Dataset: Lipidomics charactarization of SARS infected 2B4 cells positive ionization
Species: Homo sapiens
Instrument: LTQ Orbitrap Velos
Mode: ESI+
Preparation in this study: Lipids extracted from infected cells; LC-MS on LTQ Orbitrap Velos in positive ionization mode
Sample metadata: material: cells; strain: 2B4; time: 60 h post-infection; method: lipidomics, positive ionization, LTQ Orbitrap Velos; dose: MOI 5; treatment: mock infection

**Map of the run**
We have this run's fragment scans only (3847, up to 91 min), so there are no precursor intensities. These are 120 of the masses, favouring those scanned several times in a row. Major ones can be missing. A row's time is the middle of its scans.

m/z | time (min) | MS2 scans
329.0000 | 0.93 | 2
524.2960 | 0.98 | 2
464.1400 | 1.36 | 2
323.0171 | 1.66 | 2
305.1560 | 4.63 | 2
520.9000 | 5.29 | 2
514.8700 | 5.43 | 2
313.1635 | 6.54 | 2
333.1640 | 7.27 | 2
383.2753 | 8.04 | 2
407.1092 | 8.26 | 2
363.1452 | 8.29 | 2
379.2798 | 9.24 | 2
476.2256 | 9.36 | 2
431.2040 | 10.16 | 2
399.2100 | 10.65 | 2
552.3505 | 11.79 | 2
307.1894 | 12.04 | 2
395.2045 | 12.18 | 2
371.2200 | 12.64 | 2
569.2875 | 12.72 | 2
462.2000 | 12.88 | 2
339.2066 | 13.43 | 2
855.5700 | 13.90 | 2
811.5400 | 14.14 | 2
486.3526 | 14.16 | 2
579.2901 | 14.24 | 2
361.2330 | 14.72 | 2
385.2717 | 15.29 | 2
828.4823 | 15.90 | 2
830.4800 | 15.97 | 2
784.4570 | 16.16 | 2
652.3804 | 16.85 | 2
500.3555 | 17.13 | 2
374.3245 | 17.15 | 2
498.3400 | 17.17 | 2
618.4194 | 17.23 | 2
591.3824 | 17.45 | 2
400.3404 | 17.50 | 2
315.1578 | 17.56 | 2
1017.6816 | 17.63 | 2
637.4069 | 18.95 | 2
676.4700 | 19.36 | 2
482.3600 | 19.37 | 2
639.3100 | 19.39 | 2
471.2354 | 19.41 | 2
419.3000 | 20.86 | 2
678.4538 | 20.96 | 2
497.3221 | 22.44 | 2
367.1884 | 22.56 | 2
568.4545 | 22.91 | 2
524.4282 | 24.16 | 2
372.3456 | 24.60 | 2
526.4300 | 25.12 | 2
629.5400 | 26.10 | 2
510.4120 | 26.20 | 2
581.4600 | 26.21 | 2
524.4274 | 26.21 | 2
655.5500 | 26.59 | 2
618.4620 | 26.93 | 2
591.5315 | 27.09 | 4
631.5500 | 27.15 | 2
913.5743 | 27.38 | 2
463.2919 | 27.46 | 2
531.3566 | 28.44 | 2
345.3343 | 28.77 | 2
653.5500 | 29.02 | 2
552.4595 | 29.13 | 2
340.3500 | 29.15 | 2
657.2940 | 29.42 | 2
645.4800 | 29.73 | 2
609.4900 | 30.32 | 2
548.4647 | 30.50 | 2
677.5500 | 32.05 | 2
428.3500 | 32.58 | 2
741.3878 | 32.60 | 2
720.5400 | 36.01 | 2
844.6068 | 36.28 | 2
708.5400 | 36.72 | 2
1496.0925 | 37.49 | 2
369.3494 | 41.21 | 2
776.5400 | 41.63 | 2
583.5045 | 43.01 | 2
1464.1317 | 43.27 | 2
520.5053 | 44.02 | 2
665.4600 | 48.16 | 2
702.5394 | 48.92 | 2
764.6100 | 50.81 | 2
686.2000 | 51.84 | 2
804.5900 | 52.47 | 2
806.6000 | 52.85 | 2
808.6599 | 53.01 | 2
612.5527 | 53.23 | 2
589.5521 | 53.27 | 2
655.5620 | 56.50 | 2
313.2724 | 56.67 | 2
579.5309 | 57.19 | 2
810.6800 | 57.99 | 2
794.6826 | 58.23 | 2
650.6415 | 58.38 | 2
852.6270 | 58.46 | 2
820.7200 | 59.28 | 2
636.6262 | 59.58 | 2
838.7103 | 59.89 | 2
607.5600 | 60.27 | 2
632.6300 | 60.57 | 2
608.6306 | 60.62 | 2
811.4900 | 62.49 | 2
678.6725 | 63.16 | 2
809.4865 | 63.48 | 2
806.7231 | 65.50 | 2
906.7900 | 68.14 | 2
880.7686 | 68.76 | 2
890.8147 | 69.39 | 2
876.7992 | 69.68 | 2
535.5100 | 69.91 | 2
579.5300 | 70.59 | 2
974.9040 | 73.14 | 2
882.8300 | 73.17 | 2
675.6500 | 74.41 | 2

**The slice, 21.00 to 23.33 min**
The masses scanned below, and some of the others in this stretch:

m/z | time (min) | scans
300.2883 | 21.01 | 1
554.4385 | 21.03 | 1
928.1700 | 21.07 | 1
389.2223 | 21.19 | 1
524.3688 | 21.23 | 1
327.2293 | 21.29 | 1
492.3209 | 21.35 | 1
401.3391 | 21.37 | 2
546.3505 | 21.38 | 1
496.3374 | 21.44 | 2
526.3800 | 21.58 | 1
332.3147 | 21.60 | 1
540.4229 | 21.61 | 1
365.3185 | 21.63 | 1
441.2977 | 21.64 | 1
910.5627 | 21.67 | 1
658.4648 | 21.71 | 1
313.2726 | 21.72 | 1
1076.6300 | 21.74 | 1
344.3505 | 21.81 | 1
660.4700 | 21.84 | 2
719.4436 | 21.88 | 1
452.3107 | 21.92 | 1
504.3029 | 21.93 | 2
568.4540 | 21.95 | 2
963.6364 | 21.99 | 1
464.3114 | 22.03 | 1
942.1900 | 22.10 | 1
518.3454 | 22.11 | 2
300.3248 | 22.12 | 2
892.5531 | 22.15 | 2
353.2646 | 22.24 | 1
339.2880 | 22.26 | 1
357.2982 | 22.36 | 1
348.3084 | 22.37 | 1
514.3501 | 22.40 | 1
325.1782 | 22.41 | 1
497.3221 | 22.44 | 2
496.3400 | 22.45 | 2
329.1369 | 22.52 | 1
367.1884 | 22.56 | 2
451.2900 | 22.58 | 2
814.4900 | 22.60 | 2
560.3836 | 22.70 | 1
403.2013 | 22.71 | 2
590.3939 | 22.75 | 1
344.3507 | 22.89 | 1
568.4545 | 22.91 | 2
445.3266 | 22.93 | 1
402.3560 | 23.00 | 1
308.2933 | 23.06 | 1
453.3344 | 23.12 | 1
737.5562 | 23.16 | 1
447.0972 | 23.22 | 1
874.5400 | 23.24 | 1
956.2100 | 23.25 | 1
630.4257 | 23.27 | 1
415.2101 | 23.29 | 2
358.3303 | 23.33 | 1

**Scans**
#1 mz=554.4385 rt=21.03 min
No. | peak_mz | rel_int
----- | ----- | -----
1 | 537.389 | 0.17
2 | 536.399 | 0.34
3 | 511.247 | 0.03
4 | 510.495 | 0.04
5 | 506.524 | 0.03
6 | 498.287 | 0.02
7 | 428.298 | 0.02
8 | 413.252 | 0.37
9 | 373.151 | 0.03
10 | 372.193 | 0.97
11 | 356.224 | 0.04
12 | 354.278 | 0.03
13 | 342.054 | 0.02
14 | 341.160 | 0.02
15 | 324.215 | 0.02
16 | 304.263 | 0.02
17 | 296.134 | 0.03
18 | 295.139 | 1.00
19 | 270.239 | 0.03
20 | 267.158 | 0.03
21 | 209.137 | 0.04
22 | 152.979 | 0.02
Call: Ion formula C32H60NO6+; adduct and structure open. A better scan would help confirm this.

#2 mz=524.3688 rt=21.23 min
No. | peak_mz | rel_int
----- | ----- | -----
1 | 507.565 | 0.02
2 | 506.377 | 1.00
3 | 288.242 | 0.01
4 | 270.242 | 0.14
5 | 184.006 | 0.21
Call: Ion formula C26H55NO7P+; adduct and structure open. Some main peaks are unassigned, so the spectrum may be mixed.

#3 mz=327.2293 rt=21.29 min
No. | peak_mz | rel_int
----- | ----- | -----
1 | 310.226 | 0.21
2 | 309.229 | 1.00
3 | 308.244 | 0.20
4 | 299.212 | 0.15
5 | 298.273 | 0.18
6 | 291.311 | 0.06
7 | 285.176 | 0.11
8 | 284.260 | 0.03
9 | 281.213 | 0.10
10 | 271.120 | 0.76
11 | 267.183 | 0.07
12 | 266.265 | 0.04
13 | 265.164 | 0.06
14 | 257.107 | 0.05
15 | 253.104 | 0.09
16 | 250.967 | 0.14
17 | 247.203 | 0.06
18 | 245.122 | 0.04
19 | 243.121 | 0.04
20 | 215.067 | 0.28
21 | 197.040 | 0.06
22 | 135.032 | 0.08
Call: Best ion formula, uncertain: C22H31O2+. A better scan would help confirm this. Some main peaks are unassigned, so the spectrum may be mixed.

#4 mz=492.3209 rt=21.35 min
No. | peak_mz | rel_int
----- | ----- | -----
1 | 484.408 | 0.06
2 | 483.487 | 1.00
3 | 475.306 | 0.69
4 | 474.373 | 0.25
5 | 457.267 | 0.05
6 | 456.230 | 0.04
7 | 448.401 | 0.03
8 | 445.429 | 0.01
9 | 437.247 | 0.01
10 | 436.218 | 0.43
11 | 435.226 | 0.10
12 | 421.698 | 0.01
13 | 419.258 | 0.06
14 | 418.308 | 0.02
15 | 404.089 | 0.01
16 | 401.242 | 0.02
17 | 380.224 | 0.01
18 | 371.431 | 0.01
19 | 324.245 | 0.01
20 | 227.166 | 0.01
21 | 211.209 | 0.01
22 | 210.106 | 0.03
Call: Best ion formula, uncertain: C28H47NO4P+. This ion alone may not settle the call. Some main peaks are unassigned, so the spectrum may be mixed.

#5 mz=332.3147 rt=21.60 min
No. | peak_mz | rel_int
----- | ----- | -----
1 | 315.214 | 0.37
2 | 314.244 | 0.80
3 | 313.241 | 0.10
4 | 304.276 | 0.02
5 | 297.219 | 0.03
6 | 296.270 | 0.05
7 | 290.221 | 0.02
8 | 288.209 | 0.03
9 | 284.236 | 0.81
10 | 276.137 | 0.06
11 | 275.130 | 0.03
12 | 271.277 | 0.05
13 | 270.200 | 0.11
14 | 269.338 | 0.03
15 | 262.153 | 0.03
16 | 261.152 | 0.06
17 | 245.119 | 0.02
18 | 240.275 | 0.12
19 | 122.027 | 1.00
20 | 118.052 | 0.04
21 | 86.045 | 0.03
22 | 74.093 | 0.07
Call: Ion formula C19H42NO3+; adduct and structure open. A better scan would help confirm this.

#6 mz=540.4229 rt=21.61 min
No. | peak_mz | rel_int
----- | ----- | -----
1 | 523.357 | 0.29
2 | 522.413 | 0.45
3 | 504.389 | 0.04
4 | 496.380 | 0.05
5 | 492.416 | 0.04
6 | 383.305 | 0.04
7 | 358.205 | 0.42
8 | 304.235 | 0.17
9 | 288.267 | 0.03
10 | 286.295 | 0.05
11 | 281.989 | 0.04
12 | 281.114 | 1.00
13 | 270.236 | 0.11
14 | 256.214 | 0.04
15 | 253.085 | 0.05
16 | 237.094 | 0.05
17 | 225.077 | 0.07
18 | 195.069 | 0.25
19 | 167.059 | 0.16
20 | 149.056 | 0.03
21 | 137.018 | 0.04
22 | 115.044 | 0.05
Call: Best ion formula, uncertain: C31H58NO6+. A better scan would help confirm this. Some main peaks are unassigned, so the spectrum may be mixed.

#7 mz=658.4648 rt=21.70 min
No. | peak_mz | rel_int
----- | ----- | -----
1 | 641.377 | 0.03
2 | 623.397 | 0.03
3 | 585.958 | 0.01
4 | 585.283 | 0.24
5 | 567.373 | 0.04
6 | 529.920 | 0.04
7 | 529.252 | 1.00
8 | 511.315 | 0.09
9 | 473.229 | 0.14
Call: Ion formula C39H64NO7+; adduct and structure open. A better scan would help confirm this. Some main peaks are unassigned, so the spectrum may be mixed.

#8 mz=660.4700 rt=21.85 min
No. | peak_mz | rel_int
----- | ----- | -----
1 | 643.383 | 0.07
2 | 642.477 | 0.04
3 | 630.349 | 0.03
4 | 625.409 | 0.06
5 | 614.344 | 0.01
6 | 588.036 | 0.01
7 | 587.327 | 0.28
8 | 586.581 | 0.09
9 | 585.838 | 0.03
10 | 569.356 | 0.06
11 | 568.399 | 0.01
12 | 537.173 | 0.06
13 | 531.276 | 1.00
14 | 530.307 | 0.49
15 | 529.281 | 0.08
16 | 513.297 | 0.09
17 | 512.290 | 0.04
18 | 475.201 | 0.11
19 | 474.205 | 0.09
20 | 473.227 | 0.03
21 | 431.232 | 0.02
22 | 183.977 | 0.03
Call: Best ion formula, uncertain: C39H64NO7+. What was isolated is the M+2 isotope of that ion.

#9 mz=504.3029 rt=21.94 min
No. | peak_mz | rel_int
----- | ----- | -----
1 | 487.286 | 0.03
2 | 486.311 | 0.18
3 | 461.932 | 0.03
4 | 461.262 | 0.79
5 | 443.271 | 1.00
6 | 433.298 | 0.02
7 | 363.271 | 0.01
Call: Ion formula C23H48NNaO7P+; adduct and structure open. A better scan would help confirm this. Some main peaks are unassigned, so the spectrum may be mixed.

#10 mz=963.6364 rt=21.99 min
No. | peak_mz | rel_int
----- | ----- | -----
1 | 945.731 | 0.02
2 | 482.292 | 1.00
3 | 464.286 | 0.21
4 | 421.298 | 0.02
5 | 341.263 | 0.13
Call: Ion formula C46H97N2O14P2+; adduct and structure open. A better scan would help confirm this.

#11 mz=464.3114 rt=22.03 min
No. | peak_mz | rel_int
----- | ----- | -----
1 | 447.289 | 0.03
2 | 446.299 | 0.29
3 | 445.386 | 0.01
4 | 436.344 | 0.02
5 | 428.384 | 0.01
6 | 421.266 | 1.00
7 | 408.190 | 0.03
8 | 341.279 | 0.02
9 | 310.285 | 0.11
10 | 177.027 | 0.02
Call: Ion formula C23H47NO6P+; adduct and structure open. A better scan would help confirm this. Some main peaks are unassigned, so the spectrum may be mixed.

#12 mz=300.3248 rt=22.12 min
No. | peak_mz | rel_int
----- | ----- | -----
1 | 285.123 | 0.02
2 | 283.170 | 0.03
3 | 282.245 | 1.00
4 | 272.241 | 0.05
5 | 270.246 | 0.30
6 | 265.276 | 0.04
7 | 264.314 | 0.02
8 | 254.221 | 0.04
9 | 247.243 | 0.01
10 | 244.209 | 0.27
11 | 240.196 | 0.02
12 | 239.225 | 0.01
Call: Ion formula C19H42NO+; adduct and structure open. A better scan would help confirm this. Some main peaks are unassigned, so the spectrum may be mixed.

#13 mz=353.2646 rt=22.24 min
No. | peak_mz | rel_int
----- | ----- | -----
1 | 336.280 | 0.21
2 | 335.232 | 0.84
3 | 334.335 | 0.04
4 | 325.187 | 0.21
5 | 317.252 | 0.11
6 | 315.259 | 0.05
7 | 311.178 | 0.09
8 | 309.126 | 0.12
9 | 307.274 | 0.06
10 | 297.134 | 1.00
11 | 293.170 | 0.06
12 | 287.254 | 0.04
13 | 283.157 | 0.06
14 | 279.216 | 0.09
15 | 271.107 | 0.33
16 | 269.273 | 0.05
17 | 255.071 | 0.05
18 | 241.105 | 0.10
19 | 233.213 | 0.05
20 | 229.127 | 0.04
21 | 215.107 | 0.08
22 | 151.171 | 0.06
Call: Best ion formula, uncertain: C19H38NaO4+. This ion alone may not settle the call. Some main peaks are unassigned, so the spectrum may be mixed.

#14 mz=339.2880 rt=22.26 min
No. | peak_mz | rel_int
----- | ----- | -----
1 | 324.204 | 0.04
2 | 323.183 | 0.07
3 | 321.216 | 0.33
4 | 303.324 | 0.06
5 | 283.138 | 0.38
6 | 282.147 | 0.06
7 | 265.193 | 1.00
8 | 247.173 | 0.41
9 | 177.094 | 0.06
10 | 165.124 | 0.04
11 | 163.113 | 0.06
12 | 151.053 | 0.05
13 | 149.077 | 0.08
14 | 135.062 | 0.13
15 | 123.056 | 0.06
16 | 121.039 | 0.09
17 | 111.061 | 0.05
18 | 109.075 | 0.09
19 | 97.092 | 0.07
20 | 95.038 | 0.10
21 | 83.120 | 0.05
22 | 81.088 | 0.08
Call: Best ion formula, uncertain: C21H39O3+. A better scan would help confirm this. Some main peaks are unassigned, so the spectrum may be mixed.

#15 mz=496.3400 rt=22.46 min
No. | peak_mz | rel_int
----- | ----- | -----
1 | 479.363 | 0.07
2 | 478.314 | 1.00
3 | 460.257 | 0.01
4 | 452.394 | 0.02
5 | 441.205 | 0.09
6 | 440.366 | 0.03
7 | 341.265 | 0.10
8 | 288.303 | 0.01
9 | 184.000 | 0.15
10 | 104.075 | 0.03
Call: Ion formula C24H51NO7P+; adduct and structure open. A better scan would help confirm this. Some main peaks are unassigned, so the spectrum may be mixed.

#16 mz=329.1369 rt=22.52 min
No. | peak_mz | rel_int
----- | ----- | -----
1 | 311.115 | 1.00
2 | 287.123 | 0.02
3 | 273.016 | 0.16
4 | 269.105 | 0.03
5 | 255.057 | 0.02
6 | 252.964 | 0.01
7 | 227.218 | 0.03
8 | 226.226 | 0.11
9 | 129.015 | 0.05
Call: Best ion formula, uncertain: C19H21O5+. A better scan would help confirm this. Some main peaks are unassigned, so the spectrum may be mixed.

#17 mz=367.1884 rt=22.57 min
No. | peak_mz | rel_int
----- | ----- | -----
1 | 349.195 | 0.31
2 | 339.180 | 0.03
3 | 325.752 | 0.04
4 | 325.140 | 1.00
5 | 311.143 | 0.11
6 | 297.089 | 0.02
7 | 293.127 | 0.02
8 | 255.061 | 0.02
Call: Best ion formula, uncertain: C23H27O4+. A better scan would help confirm this.

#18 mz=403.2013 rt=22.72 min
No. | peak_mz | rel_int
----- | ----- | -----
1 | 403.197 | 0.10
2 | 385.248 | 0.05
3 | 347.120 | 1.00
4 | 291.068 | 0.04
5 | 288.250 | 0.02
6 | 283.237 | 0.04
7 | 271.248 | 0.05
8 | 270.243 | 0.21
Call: Best ion formula, uncertain: C23H32O4P+. A better scan would help confirm this. Some main peaks are unassigned, so the spectrum may be mixed.

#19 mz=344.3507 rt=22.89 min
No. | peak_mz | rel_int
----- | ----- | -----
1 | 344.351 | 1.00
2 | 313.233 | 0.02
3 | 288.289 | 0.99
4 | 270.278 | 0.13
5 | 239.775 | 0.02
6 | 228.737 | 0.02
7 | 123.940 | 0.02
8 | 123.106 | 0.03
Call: Best ion formula, uncertain: C21H46NO2+.
Peak assignments:
270.278: C17H36NO+ (C4H10O lost)
288.289: C17H38NO2+ (C4H8 lost)
344.351: C21H46NO2+ (precursor)

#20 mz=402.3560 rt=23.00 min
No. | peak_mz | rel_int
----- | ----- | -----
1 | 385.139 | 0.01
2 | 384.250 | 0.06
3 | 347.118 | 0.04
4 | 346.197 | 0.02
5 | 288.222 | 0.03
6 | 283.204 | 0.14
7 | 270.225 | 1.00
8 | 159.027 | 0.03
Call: Best ion formula, uncertain: C23H48NO4+. A better scan would help confirm this. Some main peaks are unassigned, so the spectrum may be mixed.

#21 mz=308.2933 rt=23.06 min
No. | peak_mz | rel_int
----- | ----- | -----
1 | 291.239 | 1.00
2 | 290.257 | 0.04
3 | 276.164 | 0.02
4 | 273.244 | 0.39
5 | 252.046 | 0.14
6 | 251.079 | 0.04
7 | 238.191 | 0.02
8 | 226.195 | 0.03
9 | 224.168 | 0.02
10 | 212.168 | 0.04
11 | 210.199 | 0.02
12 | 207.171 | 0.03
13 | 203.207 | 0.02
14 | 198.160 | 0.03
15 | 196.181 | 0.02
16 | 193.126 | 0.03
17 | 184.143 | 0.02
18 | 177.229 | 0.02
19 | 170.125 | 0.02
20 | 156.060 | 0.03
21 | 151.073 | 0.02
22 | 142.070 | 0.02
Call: Best ion formula, uncertain: C20H38NO+. A better scan would help confirm this. Some main peaks are unassigned, so the spectrum may be mixed.

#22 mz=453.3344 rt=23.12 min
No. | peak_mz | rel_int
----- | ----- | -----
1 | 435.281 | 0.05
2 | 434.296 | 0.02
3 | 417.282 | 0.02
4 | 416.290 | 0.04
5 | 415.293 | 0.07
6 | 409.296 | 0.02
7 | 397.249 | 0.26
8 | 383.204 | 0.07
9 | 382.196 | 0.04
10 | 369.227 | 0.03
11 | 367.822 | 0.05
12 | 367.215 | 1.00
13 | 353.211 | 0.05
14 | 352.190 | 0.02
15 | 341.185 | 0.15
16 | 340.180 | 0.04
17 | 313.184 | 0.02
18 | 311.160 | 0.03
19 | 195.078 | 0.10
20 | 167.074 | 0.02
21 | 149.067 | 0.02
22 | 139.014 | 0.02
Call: Best ion formula, uncertain: C30H45O3+. A better scan would help confirm this. Some main peaks are unassigned, so the spectrum may be mixed.

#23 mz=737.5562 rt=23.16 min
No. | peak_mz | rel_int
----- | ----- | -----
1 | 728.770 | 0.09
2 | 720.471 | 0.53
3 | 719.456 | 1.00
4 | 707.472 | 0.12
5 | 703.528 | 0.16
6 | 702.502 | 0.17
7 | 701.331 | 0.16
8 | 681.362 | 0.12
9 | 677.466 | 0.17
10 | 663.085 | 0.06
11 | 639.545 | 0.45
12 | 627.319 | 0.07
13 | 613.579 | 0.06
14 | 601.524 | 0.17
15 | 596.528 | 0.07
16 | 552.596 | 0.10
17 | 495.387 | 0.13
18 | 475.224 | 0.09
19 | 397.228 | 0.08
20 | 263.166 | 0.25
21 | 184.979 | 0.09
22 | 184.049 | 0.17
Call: Best ion formula, uncertain: C42H78N2O6P+. A better scan would help confirm this. Some main peaks are unassigned, so the spectrum may be mixed.

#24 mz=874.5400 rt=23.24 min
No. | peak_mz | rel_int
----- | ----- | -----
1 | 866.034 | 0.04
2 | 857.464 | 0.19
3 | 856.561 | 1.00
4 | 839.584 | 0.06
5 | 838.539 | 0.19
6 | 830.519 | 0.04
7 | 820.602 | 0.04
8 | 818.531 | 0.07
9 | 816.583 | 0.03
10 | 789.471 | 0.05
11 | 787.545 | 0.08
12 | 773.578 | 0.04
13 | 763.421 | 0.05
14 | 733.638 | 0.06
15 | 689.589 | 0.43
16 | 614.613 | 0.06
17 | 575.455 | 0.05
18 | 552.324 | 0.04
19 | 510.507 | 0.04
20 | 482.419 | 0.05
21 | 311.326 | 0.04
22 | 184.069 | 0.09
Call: Best ion formula, uncertain: C45H81NO13P+. This ion alone may not settle the call. Some main peaks are unassigned, so the spectrum may be mixed.

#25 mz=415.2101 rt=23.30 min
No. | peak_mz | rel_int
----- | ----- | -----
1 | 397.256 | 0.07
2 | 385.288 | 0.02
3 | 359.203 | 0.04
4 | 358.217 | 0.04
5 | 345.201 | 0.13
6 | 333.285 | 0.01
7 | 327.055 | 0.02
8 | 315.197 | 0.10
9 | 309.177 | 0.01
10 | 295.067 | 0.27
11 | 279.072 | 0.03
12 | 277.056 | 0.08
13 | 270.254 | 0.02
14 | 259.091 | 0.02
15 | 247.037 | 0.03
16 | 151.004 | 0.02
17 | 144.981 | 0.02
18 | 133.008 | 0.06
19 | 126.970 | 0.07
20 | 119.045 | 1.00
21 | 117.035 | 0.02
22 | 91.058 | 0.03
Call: Best ion formula, uncertain: C24H31O6+. A better scan would help confirm this. Some main peaks are unassigned, so the spectrum may be mixed.

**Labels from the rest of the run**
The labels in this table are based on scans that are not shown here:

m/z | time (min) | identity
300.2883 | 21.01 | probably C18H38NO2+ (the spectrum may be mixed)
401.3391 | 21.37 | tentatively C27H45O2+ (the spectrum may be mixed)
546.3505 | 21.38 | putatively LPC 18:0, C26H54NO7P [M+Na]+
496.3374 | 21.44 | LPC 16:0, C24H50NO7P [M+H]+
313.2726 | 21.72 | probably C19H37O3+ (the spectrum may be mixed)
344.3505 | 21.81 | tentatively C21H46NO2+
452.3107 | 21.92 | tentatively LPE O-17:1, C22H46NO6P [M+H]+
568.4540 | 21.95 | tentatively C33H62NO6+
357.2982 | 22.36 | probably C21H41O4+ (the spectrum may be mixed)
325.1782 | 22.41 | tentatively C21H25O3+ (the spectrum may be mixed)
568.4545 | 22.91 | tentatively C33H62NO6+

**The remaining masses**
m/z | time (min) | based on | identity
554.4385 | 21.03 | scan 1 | probably C32H60NO6+
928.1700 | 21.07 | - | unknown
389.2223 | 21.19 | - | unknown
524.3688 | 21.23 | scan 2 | probably C26H55NO7P+ (the spectrum may be mixed)
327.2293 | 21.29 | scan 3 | tentatively C22H31O2+ (the spectrum may be mixed)
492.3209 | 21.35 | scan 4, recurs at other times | tentatively C28H47NO4P+ (the spectrum may be mixed) (perhaps background, or a peak's tail)
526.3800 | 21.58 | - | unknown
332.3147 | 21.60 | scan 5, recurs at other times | probably C19H42NO3+ (perhaps background, or a peak's tail)
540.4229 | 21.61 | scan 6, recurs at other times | tentatively C31H58NO6+ (the spectrum may be mixed) (perhaps background, or a peak's tail)
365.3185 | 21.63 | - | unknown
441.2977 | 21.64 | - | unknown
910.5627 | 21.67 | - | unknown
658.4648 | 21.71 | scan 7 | probably C39H64NO7+ (the spectrum may be mixed)
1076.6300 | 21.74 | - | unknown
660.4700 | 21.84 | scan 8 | perhaps an isotope peak of C39H64NO7+
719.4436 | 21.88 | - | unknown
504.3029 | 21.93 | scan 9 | probably C23H48NNaO7P+ (the spectrum may be mixed)
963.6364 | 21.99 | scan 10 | probably C46H97N2O14P2+
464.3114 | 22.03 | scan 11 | probably C23H47NO6P+ (the spectrum may be mixed)
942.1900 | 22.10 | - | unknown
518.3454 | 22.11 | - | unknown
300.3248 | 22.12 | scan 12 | probably C19H42NO+ (the spectrum may be mixed)
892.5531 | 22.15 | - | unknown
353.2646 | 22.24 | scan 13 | tentatively C19H38NaO4+ (the spectrum may be mixed)
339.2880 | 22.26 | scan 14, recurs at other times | tentatively C21H39O3+ (the spectrum may be mixed) (perhaps background, or a peak's tail)
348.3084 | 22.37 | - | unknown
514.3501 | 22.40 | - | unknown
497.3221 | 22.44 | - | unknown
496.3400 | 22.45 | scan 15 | probably C24H51NO7P+ (the spectrum may be mixed)
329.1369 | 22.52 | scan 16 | tentatively C19H21O5+ (the spectrum may be mixed)
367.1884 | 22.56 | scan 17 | tentatively C23H27O4+
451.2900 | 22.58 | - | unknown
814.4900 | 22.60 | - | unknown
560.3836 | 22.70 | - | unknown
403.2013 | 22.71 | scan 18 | tentatively C23H32O4P+ (the spectrum may be mixed)
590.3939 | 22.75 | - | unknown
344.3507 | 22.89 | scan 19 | tentatively C21H46NO2+
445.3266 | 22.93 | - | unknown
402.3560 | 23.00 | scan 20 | tentatively C23H48NO4+ (the spectrum may be mixed)
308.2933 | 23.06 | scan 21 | tentatively C20H38NO+ (the spectrum may be mixed)
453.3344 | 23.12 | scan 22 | tentatively C30H45O3+ (the spectrum may be mixed)
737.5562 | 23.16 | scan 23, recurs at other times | tentatively C42H78N2O6P+ (the spectrum may be mixed) (perhaps background, or a peak's tail)
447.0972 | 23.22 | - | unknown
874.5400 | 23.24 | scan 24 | tentatively C45H81NO13P+ (the spectrum may be mixed)
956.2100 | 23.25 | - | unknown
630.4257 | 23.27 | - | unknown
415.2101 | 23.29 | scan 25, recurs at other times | tentatively C24H31O6+ (the spectrum may be mixed) (perhaps background, or a peak's tail)
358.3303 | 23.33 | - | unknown